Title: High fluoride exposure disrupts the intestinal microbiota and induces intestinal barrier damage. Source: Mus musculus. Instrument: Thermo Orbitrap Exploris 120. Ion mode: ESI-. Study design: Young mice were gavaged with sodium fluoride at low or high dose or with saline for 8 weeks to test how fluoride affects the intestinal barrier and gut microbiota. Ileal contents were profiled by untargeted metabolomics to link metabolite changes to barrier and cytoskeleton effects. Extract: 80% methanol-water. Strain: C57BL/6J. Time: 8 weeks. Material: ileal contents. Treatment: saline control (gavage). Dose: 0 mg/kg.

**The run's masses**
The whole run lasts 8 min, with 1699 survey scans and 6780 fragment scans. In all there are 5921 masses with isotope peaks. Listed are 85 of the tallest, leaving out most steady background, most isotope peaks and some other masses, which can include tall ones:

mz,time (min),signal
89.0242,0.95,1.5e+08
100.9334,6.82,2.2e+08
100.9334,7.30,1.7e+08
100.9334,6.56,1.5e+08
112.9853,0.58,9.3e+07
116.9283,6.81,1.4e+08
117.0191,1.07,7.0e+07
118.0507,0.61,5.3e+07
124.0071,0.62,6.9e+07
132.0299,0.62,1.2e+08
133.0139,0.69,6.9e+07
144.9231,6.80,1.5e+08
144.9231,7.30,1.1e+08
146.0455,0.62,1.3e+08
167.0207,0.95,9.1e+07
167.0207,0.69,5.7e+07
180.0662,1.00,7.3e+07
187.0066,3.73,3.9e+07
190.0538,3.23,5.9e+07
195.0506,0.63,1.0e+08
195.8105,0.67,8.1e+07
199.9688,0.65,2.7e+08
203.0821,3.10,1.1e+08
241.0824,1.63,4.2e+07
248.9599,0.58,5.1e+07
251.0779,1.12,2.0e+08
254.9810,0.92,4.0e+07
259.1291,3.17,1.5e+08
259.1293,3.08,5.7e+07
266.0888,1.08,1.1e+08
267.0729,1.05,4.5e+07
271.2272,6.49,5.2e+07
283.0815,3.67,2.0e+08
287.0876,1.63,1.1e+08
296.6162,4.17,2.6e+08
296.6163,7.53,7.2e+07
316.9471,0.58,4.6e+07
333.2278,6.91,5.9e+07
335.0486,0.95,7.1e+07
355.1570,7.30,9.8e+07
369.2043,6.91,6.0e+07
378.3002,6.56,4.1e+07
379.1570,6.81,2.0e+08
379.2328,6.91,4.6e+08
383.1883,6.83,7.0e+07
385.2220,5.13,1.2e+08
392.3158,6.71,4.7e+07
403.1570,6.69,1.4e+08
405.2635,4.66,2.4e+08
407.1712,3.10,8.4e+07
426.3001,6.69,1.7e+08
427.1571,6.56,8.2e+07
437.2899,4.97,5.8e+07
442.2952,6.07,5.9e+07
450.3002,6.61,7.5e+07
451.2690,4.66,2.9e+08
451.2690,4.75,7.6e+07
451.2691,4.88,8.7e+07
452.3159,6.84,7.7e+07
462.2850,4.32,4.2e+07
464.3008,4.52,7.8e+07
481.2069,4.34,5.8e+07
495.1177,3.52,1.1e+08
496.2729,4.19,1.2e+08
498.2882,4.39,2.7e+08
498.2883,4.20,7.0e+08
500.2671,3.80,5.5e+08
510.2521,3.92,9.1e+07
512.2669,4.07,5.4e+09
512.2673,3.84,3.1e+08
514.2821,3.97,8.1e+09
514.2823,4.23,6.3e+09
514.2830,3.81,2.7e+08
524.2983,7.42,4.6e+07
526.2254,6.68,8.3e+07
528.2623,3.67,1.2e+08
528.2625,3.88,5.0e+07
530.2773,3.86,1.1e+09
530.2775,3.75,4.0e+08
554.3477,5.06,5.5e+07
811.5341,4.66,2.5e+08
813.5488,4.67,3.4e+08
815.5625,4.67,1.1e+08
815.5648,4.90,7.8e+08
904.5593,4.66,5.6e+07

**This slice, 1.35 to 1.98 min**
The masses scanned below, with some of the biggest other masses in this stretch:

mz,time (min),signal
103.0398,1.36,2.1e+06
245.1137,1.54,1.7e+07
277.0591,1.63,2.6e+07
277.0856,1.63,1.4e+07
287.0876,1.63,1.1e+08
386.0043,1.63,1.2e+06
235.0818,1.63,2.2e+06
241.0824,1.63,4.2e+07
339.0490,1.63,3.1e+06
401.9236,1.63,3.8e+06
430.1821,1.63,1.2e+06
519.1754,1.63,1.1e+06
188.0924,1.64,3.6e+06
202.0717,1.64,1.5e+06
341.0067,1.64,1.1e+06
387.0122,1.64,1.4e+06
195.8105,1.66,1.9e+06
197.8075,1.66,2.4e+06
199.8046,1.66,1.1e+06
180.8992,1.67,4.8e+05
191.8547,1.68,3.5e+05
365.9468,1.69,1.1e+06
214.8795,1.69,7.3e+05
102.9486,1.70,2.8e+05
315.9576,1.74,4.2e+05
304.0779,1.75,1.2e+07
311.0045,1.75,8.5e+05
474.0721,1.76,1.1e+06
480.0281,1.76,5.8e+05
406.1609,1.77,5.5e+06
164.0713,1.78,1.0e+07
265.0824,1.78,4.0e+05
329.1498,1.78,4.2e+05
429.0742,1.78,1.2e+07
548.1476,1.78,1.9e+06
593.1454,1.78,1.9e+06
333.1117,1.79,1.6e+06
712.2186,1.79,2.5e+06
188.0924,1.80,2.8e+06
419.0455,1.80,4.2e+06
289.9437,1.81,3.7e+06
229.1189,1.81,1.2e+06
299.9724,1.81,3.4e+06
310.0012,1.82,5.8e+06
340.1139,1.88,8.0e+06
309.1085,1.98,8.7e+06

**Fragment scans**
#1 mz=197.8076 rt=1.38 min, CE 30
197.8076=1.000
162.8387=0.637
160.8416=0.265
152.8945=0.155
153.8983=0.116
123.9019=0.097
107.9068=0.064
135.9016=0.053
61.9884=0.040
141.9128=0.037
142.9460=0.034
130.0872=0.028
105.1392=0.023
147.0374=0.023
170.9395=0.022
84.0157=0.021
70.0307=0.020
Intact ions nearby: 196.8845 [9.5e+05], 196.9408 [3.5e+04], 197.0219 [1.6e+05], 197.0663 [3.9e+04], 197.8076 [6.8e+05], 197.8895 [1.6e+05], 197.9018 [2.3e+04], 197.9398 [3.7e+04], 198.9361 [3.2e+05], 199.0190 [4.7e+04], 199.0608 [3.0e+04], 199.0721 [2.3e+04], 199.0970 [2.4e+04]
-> Reads as inorganic or metal-containing ion. A better scan would help confirm this.

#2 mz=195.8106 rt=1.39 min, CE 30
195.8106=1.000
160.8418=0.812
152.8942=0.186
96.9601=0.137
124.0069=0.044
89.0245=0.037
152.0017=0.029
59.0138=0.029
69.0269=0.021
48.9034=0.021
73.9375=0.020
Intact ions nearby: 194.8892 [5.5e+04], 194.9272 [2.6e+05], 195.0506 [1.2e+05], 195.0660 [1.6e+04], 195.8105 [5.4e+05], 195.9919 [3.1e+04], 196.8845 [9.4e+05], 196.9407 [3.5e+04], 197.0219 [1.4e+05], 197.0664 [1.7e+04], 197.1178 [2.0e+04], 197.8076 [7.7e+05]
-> Reads as inorganic or metal-containing ion. A better scan would help confirm this.

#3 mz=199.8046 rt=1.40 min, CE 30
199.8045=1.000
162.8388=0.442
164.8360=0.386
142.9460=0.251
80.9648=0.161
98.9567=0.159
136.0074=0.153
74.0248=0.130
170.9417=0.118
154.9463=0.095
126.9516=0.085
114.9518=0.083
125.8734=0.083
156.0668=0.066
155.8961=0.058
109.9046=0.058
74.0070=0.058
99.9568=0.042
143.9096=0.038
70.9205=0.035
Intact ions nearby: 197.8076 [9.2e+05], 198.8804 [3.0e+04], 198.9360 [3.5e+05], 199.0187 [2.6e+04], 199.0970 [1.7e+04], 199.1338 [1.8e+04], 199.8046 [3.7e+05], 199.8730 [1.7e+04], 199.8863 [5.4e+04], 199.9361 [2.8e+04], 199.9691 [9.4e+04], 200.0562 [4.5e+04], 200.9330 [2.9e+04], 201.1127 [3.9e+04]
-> Reads as inorganic or metal-containing ion.

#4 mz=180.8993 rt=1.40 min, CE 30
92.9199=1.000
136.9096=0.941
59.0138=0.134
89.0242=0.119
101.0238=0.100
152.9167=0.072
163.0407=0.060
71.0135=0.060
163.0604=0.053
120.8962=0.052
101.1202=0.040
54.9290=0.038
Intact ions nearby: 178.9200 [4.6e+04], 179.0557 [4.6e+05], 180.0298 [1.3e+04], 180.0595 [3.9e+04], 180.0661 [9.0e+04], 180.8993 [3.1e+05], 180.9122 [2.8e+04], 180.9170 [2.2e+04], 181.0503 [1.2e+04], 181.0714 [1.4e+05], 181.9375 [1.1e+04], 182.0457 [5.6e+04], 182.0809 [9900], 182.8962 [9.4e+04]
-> Reads as inorganic or metal-containing ion. A better scan would help confirm this.

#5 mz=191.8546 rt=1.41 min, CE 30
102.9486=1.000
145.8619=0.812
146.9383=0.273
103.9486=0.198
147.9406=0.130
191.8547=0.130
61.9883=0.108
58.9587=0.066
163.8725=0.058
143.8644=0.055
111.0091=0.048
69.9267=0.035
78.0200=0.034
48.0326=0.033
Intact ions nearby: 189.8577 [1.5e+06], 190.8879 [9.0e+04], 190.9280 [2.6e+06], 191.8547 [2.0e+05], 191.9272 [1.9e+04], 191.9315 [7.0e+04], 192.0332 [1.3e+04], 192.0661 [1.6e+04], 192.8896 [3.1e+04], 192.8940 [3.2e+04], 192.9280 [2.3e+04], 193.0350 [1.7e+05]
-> Reads as inorganic or metal-containing ion.

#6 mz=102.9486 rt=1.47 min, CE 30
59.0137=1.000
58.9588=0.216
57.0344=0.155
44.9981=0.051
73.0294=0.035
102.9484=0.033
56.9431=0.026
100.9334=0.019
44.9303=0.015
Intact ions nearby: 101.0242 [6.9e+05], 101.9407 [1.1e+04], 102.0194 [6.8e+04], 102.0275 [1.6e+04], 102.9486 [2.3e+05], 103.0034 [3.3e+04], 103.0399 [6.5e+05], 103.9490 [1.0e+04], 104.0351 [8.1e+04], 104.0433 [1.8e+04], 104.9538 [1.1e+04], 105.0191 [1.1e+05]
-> No confident formula. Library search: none. The spectrum may be mixed.

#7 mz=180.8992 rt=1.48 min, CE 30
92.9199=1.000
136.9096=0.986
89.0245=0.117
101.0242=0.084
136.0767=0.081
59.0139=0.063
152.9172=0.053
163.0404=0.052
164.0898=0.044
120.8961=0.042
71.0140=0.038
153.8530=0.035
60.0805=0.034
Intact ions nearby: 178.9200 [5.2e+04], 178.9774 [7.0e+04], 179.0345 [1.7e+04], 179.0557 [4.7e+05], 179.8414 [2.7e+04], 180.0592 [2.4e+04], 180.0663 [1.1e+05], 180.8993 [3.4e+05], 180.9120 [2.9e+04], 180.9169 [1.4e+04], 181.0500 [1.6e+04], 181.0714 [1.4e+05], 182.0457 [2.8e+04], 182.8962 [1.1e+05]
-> Reads as inorganic or metal-containing ion. A better scan would help confirm this.

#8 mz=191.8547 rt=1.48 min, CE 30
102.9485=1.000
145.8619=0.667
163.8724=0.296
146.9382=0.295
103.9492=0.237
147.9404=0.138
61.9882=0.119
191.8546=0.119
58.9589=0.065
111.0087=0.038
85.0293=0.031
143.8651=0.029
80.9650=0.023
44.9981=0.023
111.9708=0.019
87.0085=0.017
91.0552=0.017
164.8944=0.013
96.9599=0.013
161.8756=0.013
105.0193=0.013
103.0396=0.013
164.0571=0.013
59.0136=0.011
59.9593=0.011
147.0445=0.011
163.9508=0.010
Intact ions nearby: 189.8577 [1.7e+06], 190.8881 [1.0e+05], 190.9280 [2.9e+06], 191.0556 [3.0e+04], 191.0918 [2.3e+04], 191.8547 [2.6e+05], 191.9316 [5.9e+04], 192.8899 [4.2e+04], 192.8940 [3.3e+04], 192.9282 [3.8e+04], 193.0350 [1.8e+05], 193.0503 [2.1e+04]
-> Reads as inorganic or metal-containing ion.

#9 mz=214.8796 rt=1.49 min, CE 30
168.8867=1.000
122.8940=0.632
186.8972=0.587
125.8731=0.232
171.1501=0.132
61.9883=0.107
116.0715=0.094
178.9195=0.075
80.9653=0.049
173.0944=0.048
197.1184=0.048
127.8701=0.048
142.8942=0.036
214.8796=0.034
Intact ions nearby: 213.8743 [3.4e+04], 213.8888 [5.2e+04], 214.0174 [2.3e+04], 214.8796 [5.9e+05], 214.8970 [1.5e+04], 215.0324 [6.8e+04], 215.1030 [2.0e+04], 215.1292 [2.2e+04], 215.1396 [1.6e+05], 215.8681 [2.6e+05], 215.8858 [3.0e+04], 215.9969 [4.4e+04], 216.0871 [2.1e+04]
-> Reads as inorganic or metal-containing ion.

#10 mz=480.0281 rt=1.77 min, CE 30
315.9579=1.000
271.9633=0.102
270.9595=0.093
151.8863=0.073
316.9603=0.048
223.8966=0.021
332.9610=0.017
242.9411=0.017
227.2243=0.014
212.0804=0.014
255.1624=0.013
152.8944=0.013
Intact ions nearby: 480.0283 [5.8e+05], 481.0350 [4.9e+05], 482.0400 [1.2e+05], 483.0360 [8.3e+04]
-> Reads as inorganic or metal-containing ion.

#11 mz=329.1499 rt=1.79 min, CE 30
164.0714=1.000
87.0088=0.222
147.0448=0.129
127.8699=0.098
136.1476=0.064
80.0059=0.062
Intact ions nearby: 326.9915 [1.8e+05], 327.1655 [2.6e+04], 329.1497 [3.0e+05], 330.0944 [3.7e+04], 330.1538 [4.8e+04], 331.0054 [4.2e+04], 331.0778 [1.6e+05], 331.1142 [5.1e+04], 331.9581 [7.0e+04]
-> Composition C18H21N2O4-; not identified further.
Peak formulas, by exact mass:
  87.0088 C3H3O3-
  147.0448 C9H7O2-
  164.0714 C9H10NO2-

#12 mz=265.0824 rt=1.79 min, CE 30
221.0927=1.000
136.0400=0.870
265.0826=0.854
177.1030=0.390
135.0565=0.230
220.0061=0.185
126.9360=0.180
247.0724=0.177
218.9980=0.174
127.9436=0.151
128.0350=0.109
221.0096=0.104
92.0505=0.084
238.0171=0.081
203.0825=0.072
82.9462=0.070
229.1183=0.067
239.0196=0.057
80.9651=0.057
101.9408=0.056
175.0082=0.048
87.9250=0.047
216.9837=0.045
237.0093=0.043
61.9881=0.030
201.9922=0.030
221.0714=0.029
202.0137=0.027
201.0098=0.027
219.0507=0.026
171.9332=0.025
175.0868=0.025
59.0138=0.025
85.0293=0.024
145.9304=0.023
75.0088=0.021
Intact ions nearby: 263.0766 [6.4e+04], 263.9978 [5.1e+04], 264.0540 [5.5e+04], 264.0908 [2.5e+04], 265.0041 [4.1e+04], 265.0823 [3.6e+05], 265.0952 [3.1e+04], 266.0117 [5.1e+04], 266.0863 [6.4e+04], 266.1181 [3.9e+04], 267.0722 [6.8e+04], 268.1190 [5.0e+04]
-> Composition C12H13N2O5-; not identified further.
Peak formulas, by exact mass:
  92.0505 C6H6N-
  128.0350 C5H6NO3-
  135.0565 C7H7N2O-
  136.0400 C7H6NO2-
  177.1030 C10H13N2O-
  203.0825 C11H11N2O2-
  221.0927 C11H13N2O3-
  247.0724 C12H11N2O4-
  265.0826 C12H13N2O5- precursor

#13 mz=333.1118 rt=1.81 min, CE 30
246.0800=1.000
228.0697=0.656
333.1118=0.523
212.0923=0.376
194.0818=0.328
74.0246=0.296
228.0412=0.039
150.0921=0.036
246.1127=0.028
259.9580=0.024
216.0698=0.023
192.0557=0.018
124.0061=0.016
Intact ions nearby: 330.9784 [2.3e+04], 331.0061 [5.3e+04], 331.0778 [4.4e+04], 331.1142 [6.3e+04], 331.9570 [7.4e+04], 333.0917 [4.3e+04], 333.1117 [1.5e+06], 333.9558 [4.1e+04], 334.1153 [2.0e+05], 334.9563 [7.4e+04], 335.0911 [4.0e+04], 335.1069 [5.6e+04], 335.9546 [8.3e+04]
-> Likely formula C13H22N2O6S ([M-H]-, ion C13H21N2O6S-). Class: Carboxylic acids and derivatives.
Peak formulas, by exact mass:
  74.0246 C2H4NO2-
  194.0818 C10H12NO3-
  212.0923 C10H14NO4-
  228.0697 C10H14NO3S-
  246.0800 C10H16NO4S-
  333.1118 C13H21N2O6S- precursor

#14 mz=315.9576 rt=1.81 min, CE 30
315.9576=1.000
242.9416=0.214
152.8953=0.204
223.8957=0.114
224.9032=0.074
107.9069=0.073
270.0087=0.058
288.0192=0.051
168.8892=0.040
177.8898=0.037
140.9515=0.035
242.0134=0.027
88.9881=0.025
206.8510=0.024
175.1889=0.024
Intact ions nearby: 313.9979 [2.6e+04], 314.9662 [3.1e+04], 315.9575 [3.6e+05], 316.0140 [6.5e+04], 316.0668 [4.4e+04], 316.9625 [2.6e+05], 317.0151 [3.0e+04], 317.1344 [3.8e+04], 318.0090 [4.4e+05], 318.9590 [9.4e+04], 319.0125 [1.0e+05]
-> Reads as inorganic or metal-containing ion.

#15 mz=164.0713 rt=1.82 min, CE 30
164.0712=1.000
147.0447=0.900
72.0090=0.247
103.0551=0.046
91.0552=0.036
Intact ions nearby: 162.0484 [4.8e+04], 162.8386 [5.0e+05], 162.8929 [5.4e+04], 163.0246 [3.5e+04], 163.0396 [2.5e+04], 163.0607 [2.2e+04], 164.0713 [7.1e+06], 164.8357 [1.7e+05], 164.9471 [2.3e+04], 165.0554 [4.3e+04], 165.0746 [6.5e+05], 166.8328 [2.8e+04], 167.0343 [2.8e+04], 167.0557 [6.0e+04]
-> Composition C9H10NO2-; not identified further. Class: Carboxylic acids and derivatives. Possibly formed in the source.
Peak formulas, by exact mass:
  72.0090 C2H2NO2-
  103.0551 C8H7-
  147.0447 C9H7O2-
  164.0712 C9H10NO2- precursor

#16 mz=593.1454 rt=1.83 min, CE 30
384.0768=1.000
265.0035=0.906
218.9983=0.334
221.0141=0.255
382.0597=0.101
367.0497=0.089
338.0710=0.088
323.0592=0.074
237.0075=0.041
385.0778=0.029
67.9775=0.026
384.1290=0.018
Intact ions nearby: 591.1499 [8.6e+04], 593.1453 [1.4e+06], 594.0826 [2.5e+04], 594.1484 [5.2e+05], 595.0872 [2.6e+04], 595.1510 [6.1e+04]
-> Precursor ion composition C23H28ClF2N4O10-; no structure assigned.
Peak formulas, by exact mass:
  221.0141 C4H8ClF2N2O4-
  382.0597 C16H14ClFN3O5-

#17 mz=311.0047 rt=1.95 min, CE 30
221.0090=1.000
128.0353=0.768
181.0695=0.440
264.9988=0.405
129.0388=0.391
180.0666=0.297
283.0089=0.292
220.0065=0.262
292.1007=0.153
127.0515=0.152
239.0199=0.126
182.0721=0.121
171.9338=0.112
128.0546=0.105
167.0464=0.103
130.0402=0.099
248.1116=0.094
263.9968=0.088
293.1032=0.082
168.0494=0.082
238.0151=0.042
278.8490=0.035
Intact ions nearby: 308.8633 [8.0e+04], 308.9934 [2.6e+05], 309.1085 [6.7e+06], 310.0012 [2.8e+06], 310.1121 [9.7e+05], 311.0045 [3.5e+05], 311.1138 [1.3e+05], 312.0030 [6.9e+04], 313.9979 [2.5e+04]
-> Mass differences fit CO to 283.0089, CH2O2 to 264.9988. No confident formula. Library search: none.

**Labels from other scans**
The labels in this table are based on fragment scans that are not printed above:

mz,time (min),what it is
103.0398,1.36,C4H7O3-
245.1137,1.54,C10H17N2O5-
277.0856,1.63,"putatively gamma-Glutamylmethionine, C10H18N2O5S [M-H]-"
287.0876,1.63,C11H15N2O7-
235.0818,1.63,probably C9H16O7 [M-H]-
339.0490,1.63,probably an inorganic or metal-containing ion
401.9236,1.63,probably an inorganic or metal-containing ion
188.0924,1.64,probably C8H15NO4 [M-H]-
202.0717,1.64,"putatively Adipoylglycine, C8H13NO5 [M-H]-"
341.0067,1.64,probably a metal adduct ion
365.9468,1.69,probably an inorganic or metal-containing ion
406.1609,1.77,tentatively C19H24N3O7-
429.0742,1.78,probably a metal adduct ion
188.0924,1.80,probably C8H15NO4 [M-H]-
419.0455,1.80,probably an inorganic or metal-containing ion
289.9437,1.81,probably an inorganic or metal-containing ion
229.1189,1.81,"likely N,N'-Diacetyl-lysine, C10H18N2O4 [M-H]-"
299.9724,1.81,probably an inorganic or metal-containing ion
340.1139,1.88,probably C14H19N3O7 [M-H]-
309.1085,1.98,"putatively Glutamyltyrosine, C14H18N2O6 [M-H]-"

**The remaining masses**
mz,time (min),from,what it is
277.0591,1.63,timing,probably [M+Cl]- of the molecule that gives 287.0876 (C10H14N2O5)
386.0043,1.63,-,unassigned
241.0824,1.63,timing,probably [M-H]- of the molecule that gives 287.0876 (C10H14N2O5)
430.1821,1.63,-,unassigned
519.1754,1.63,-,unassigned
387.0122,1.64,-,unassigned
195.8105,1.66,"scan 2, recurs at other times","probably an inorganic or metal-containing ion (perhaps background, or a peak's tail)"
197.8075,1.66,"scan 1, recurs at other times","probably an inorganic or metal-containing ion (perhaps background, or a peak's tail)"
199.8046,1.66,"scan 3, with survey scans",probably an isotope peak of 197.8075
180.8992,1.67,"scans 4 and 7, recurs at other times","probably an inorganic or metal-containing ion (perhaps background, or a peak's tail)"
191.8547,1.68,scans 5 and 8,probably an inorganic or metal-containing ion
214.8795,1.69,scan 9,probably an inorganic or metal-containing ion
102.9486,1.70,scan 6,unassigned
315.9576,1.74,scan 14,probably an inorganic or metal-containing ion
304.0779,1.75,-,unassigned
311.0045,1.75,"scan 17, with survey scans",probably an isotope peak of 310.0012
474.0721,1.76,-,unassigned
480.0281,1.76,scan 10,probably an inorganic or metal-containing ion
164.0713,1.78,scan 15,C9H10NO2-
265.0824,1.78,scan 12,C12H13N2O5-
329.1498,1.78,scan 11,C18H21N2O4-
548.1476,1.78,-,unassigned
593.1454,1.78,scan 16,C23H28ClF2N4O10-
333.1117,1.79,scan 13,probably C13H22N2O6S [M-H]-
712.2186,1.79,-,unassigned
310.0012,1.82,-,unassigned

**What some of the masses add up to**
- At 1.63 min, 3 masses probably come from one molecule, C10H14N2O5: 287.0876 [M+HCOO]-, 241.0824 [M-H]- and 277.0591 [M+Cl]-.